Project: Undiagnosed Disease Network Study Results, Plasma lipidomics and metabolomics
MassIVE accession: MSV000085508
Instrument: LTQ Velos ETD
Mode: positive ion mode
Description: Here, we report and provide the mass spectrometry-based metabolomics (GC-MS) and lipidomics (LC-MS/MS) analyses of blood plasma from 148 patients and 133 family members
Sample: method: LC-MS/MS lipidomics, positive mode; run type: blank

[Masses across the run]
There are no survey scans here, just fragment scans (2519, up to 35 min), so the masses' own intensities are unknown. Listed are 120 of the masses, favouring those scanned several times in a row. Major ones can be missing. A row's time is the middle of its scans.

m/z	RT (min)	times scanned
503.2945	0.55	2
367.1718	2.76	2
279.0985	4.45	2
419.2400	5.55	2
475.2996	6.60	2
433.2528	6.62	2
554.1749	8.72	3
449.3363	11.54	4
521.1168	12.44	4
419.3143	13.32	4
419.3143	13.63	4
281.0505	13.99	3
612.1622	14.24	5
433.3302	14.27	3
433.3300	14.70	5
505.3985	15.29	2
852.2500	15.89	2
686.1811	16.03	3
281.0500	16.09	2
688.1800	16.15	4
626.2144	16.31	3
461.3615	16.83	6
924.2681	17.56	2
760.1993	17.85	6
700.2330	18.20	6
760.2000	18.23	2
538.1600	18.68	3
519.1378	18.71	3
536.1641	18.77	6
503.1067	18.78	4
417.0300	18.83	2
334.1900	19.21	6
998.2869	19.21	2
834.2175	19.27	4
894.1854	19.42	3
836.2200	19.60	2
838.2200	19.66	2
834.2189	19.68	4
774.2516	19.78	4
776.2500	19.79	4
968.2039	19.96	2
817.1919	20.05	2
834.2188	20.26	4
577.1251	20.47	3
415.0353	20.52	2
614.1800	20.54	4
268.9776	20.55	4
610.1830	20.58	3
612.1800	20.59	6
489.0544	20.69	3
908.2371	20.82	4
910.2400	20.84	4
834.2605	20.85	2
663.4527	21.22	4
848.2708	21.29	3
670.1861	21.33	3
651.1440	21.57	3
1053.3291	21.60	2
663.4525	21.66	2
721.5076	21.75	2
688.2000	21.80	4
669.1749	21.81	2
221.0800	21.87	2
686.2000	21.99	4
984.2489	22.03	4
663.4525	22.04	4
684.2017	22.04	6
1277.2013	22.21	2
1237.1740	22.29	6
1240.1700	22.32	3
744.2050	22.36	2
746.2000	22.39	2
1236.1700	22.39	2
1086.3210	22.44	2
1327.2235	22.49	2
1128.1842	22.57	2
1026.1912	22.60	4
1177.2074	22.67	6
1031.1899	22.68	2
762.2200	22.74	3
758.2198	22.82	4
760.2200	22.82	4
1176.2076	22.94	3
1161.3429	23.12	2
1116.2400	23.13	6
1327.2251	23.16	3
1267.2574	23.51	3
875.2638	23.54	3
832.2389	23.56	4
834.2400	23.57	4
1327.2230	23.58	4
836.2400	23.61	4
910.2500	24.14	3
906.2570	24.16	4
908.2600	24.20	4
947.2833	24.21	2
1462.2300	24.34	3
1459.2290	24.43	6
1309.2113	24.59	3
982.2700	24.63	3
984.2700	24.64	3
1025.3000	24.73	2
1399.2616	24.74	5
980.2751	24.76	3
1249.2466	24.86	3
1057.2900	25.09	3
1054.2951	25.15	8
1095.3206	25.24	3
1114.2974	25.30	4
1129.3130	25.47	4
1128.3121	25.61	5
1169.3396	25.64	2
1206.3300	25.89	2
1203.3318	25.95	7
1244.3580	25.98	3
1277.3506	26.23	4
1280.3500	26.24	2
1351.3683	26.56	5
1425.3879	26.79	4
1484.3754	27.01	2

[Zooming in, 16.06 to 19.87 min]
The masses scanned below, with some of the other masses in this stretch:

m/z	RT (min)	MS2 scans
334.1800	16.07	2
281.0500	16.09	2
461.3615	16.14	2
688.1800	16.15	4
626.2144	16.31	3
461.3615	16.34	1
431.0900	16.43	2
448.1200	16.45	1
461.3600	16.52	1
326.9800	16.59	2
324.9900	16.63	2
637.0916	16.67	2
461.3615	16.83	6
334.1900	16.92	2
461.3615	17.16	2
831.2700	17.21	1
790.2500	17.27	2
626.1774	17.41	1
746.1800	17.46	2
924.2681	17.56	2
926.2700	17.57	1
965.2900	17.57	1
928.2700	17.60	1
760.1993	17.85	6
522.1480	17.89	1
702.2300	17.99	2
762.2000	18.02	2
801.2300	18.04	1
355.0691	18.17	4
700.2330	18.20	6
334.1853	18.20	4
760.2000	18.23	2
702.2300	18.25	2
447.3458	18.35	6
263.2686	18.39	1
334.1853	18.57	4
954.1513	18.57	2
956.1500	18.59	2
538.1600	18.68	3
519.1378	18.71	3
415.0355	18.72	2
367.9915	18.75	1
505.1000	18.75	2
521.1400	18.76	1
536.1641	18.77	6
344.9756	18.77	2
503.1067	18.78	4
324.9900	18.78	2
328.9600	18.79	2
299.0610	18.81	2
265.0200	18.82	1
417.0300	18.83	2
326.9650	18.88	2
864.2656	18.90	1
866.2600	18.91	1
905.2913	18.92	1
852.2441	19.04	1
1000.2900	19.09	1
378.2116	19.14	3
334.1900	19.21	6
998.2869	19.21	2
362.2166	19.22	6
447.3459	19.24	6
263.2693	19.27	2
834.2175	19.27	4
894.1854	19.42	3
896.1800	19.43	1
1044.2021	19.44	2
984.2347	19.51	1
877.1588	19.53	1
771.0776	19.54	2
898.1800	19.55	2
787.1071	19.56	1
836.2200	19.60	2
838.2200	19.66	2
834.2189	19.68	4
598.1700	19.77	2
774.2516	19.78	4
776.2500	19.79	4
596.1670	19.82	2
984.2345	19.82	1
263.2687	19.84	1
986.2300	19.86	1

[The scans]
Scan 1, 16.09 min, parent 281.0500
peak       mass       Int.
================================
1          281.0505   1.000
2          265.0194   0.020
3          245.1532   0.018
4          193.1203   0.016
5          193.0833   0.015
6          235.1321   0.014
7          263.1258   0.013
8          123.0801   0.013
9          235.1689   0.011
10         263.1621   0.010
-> No formula scored well. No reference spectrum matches.

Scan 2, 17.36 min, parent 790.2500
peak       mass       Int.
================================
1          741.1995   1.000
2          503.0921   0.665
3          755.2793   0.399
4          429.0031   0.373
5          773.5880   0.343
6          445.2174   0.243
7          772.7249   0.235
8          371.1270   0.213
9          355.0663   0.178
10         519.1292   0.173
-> Likely siloxane background ion. A better scan would help confirm this. (p = 0.86)

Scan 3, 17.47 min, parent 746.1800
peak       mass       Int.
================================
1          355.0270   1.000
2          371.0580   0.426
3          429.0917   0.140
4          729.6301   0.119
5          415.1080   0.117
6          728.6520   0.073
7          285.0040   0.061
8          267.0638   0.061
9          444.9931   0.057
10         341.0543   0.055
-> Likely siloxane background ion. A better scan would help confirm this. (p = 0.93)

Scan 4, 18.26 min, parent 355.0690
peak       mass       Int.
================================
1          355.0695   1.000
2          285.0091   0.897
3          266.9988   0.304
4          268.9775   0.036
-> Likely siloxane background ion. (p = 0.95)

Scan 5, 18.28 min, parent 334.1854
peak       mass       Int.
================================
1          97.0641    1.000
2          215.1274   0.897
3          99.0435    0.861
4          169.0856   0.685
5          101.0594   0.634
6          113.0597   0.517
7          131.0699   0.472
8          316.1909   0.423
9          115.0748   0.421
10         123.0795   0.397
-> Best ion formula, uncertain: C15H28NO7+. The call may need more than this one scan. (p = 0.79).
Peaks:
- 97.0641 C6H9O+
- 99.0435 C5H7O2+
- 101.0594 C5H9O2+
- 113.0597 C6H9O2+
- 115.0748 C6H11O2+
- 123.0795 C8H11O+
- 131.0699 C6H11O3+
- 169.0856 C9H13O3+ (C6H15NO4 lost)
- 215.1274 C11H19O4+ (C4H9NO3 lost)

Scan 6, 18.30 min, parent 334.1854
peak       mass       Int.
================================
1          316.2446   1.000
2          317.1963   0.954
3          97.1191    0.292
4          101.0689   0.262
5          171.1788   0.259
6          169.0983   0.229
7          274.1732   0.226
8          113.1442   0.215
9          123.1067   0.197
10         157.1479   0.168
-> No formula scored well. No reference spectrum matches.

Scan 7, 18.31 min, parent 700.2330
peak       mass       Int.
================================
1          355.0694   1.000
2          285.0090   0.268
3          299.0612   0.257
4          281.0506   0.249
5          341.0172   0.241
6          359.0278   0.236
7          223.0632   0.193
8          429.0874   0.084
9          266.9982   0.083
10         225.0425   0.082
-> No formula scored well. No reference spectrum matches. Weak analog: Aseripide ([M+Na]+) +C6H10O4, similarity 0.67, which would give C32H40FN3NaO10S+.

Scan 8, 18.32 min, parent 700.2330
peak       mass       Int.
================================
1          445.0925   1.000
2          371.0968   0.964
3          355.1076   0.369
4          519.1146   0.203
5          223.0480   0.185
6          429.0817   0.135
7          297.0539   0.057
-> Likely siloxane background ion. A better scan would help confirm this. (p = 0.93)

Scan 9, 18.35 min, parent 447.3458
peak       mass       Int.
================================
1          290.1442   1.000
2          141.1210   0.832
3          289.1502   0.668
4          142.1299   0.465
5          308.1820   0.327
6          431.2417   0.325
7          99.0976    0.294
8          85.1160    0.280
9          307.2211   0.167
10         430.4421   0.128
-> Best ion formula, uncertain: C28H47O4+. A better scan would help confirm this. Some main peaks are unassigned, so the spectrum may be mixed.

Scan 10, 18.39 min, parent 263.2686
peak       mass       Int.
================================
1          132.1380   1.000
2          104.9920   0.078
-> Best ion formula, uncertain: C14H35N2O2+. (p = 0.74).
Peaks:
- 132.1380 C7H18NO+ (C7H17NO lost)

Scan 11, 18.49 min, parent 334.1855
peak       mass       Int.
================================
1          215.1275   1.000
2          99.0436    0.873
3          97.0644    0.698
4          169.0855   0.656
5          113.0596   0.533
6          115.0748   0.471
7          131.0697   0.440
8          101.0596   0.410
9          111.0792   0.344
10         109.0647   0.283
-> Best ion formula, uncertain: C15H28NO7+. The call may need more than this one scan. (p = 0.80).
Peaks:
- 97.0644 C6H9O+
- 99.0436 C5H7O2+
- 101.0596 C5H9O2+
- 109.0647 C7H9O+
- 111.0792 C7H11O+
- 113.0596 C6H9O2+
- 115.0748 C6H11O2+
- 131.0697 C6H11O3+
- 169.0855 C9H13O3+ (C6H15NO4 lost)
- 215.1275 C11H19O4+ (C4H9NO3 lost)

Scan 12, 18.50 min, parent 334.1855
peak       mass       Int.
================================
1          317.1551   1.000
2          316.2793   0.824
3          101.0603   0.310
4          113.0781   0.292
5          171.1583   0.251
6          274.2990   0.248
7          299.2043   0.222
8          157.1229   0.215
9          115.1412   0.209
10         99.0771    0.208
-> Fragments with one fitting formula: 157.1229 C9H17O2+, 101.0603 C5H9O2+. No formula scored well. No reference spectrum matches.

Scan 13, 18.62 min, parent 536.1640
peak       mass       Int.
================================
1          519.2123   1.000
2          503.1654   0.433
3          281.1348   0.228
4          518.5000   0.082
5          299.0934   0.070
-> Likely siloxane background ion. A better scan would help confirm this. (p = 0.93)

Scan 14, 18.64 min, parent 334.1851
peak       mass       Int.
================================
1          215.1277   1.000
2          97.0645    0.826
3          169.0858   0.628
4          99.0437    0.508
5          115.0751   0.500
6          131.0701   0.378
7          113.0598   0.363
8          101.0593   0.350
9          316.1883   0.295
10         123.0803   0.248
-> Best ion formula, uncertain: C15H28NO7+. The call may need more than this one scan. (p = 0.80).
Peaks:
- 97.0645 C6H9O+
- 99.0437 C5H7O2+
- 101.0593 C5H9O2+
- 113.0598 C6H9O2+
- 115.0751 C6H11O2+
- 123.0803 C8H11O+
- 131.0701 C6H11O3+
- 169.0858 C9H13O3+ (C6H15NO4 lost)
- 215.1277 C11H19O4+ (C4H9NO3 lost)

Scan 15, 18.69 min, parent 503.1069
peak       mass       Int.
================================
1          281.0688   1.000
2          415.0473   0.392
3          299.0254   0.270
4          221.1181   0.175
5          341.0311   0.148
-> Likely siloxane background ion. A better scan would help confirm this. (p = 0.93)

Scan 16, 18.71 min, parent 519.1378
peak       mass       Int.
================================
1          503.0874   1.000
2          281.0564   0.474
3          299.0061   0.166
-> Likely siloxane background ion. A better scan would help confirm this. (p = 0.93)

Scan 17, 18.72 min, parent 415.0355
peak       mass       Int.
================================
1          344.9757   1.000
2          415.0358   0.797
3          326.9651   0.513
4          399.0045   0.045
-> Likely inorganic or metal-containing ion. (p = 0.80)

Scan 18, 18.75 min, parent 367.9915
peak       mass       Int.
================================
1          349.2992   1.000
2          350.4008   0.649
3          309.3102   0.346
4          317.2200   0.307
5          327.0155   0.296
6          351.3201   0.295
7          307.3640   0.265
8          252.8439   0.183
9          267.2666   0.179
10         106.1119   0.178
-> No formula scored well. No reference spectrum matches.

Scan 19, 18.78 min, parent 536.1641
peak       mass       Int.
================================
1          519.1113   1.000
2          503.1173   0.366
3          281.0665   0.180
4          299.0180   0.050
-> Likely siloxane background ion. A better scan would help confirm this. (p = 0.93)

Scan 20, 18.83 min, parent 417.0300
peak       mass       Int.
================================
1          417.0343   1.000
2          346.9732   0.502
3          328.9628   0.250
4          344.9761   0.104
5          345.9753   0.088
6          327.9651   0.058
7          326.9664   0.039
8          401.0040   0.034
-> Likely inorganic or metal-containing ion. (p = 0.80)

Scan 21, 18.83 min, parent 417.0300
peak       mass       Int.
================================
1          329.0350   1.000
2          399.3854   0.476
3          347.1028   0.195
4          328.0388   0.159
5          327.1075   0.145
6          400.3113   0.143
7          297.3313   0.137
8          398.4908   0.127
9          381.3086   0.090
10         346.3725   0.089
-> Likely inorganic or metal-containing ion. A better scan would help confirm this. (p = 0.76)

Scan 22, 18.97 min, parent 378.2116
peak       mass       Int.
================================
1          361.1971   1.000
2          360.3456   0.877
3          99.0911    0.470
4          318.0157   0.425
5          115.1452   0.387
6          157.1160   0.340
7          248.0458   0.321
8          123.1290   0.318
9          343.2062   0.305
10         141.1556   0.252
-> Fragments with one fitting formula: 99.0911 C5H11N2+. No formula scored well. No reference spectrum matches.

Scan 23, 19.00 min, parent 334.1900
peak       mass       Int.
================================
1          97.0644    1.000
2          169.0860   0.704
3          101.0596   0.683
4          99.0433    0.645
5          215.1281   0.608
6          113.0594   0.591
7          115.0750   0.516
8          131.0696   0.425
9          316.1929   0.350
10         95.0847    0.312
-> No formula scored well. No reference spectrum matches.

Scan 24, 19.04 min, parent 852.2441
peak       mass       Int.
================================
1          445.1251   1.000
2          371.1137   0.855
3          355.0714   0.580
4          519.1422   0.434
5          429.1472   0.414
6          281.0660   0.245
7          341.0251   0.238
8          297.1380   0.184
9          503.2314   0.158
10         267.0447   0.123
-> Likely siloxane background ion. A better scan would help confirm this. (p = 0.91)

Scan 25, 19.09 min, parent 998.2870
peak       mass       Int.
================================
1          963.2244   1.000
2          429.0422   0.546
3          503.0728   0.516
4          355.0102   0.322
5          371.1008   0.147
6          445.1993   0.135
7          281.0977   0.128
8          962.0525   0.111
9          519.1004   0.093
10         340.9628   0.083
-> Likely siloxane background ion. A better scan would help confirm this. (p = 0.92)

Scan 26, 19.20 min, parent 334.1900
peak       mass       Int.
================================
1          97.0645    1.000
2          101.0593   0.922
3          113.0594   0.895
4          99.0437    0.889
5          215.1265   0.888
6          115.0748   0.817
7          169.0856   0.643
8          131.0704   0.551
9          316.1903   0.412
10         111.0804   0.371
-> No formula scored well. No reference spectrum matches.

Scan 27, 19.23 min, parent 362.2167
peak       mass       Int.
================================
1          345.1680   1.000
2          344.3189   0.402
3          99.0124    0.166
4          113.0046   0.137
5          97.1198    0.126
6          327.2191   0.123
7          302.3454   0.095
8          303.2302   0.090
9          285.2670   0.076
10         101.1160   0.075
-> Composition C17H32NO7+; not identified further. A better scan would help confirm this.

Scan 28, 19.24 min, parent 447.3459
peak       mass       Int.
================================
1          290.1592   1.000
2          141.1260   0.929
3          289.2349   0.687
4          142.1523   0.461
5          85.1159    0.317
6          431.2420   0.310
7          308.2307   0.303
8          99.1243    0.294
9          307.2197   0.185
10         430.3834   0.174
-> Best ion formula, uncertain: C28H47O4+. Some main peaks are unassigned, so the spectrum may be mixed.

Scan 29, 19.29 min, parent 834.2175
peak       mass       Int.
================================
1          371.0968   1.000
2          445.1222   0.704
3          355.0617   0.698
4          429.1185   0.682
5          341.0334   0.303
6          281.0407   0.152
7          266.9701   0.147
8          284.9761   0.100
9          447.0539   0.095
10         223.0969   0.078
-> Likely siloxane background ion. A better scan would help confirm this. (p = 0.93)

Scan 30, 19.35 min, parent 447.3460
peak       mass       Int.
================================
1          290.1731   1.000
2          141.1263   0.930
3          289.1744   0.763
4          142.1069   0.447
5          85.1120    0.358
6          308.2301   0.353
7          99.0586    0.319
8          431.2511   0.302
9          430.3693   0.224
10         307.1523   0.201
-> Best ion formula, uncertain: C28H47O4+. Some main peaks are unassigned, so the spectrum may be mixed.

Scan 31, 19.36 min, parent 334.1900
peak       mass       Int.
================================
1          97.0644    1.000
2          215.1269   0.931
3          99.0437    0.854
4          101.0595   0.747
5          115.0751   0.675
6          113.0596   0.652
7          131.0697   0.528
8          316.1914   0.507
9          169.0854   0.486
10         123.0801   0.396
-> No formula scored well. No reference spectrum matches.

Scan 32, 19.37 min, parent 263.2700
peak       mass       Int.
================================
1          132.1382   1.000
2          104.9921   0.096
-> Best ion formula, uncertain: C14H35N2O2+. (p = 0.74).
Peaks:
- 132.1382 C7H18NO+ (C7H17NO lost)

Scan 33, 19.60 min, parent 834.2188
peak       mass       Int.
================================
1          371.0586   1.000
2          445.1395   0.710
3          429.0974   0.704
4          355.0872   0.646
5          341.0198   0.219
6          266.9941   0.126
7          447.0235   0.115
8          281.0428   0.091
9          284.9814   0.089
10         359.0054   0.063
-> Likely siloxane background ion. A better scan would help confirm this. (p = 0.93)

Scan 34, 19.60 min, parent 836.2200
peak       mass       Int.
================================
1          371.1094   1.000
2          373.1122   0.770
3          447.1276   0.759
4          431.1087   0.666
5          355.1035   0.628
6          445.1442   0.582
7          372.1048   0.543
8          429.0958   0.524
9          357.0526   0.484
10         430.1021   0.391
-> Likely siloxane background ion. A better scan would help confirm this. (p = 0.93)

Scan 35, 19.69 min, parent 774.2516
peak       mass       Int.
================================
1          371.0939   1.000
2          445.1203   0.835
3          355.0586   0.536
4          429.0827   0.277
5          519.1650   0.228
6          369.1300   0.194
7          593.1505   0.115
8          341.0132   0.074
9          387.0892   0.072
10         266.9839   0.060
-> Likely siloxane background ion. A better scan would help confirm this. (p = 0.93)

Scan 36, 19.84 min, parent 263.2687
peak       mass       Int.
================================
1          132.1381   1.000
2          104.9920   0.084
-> Best ion formula, uncertain: C14H35N2O2+. (p = 0.74).
Peaks:
- 132.1381 C7H18NO+ (C7H17NO lost)

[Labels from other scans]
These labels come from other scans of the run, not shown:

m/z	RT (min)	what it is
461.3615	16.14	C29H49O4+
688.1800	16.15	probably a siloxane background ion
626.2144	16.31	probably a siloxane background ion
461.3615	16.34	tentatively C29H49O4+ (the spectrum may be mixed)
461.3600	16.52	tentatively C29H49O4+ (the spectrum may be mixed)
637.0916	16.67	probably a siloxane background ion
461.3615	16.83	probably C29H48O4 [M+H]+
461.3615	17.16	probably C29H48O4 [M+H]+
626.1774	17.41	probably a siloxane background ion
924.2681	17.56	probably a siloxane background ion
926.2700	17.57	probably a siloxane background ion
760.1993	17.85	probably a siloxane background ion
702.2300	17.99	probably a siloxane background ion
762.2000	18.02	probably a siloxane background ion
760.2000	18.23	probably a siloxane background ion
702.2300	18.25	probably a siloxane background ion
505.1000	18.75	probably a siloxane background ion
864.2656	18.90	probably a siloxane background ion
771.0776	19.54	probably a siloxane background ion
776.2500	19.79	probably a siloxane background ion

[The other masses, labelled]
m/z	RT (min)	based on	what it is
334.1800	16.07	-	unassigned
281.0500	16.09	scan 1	unassigned
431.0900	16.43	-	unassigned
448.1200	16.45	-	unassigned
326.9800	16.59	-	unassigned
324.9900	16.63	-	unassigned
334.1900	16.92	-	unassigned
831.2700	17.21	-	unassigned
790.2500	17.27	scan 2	probably a siloxane background ion
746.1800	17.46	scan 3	probably a siloxane background ion
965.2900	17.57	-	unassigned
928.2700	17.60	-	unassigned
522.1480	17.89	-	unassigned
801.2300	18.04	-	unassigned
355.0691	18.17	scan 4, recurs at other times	probably a siloxane background ion (perhaps background, or a peak's tail)
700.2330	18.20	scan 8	probably a siloxane background ion
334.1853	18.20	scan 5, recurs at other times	tentatively C15H28NO7+ (perhaps background, or a peak's tail)
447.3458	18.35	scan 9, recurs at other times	tentatively C28H47O4+ (the spectrum may be mixed) (perhaps background, or a peak's tail)
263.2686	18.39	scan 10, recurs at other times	tentatively C14H35N2O2+ (perhaps background, or a peak's tail)
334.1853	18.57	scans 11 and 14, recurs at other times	tentatively C15H28NO7+ (perhaps background, or a peak's tail)
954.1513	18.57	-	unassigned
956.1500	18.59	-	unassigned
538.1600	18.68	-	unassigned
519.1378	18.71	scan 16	probably a siloxane background ion
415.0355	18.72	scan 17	probably an inorganic or metal-containing ion
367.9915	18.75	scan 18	unassigned
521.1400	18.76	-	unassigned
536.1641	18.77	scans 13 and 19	probably a siloxane background ion
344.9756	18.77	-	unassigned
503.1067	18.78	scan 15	probably a siloxane background ion
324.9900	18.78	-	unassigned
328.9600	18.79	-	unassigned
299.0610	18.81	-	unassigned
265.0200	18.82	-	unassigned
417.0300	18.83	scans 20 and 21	probably an inorganic or metal-containing ion
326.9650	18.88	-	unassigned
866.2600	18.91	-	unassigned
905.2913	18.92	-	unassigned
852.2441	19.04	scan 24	probably a siloxane background ion
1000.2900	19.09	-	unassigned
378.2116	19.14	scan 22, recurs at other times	unassigned (perhaps background, or a peak's tail)
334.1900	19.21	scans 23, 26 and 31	unassigned
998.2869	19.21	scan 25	probably a siloxane background ion
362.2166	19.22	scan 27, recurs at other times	probably C17H32NO7+ (perhaps background, or a peak's tail)
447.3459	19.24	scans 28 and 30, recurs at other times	tentatively C28H47O4+ (the spectrum may be mixed) (perhaps background, or a peak's tail)
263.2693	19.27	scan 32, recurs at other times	tentatively C14H35N2O2+ (perhaps background, or a peak's tail)
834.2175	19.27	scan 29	probably a siloxane background ion
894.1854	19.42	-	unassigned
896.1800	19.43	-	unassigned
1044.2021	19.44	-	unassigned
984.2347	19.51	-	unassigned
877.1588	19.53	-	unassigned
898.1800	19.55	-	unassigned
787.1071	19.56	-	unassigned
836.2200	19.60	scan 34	probably a siloxane background ion
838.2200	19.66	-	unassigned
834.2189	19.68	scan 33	probably a siloxane background ion
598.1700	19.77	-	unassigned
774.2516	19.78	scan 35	probably a siloxane background ion
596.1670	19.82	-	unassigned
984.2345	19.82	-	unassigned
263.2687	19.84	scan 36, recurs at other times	tentatively C14H35N2O2+ (perhaps background, or a peak's tail)
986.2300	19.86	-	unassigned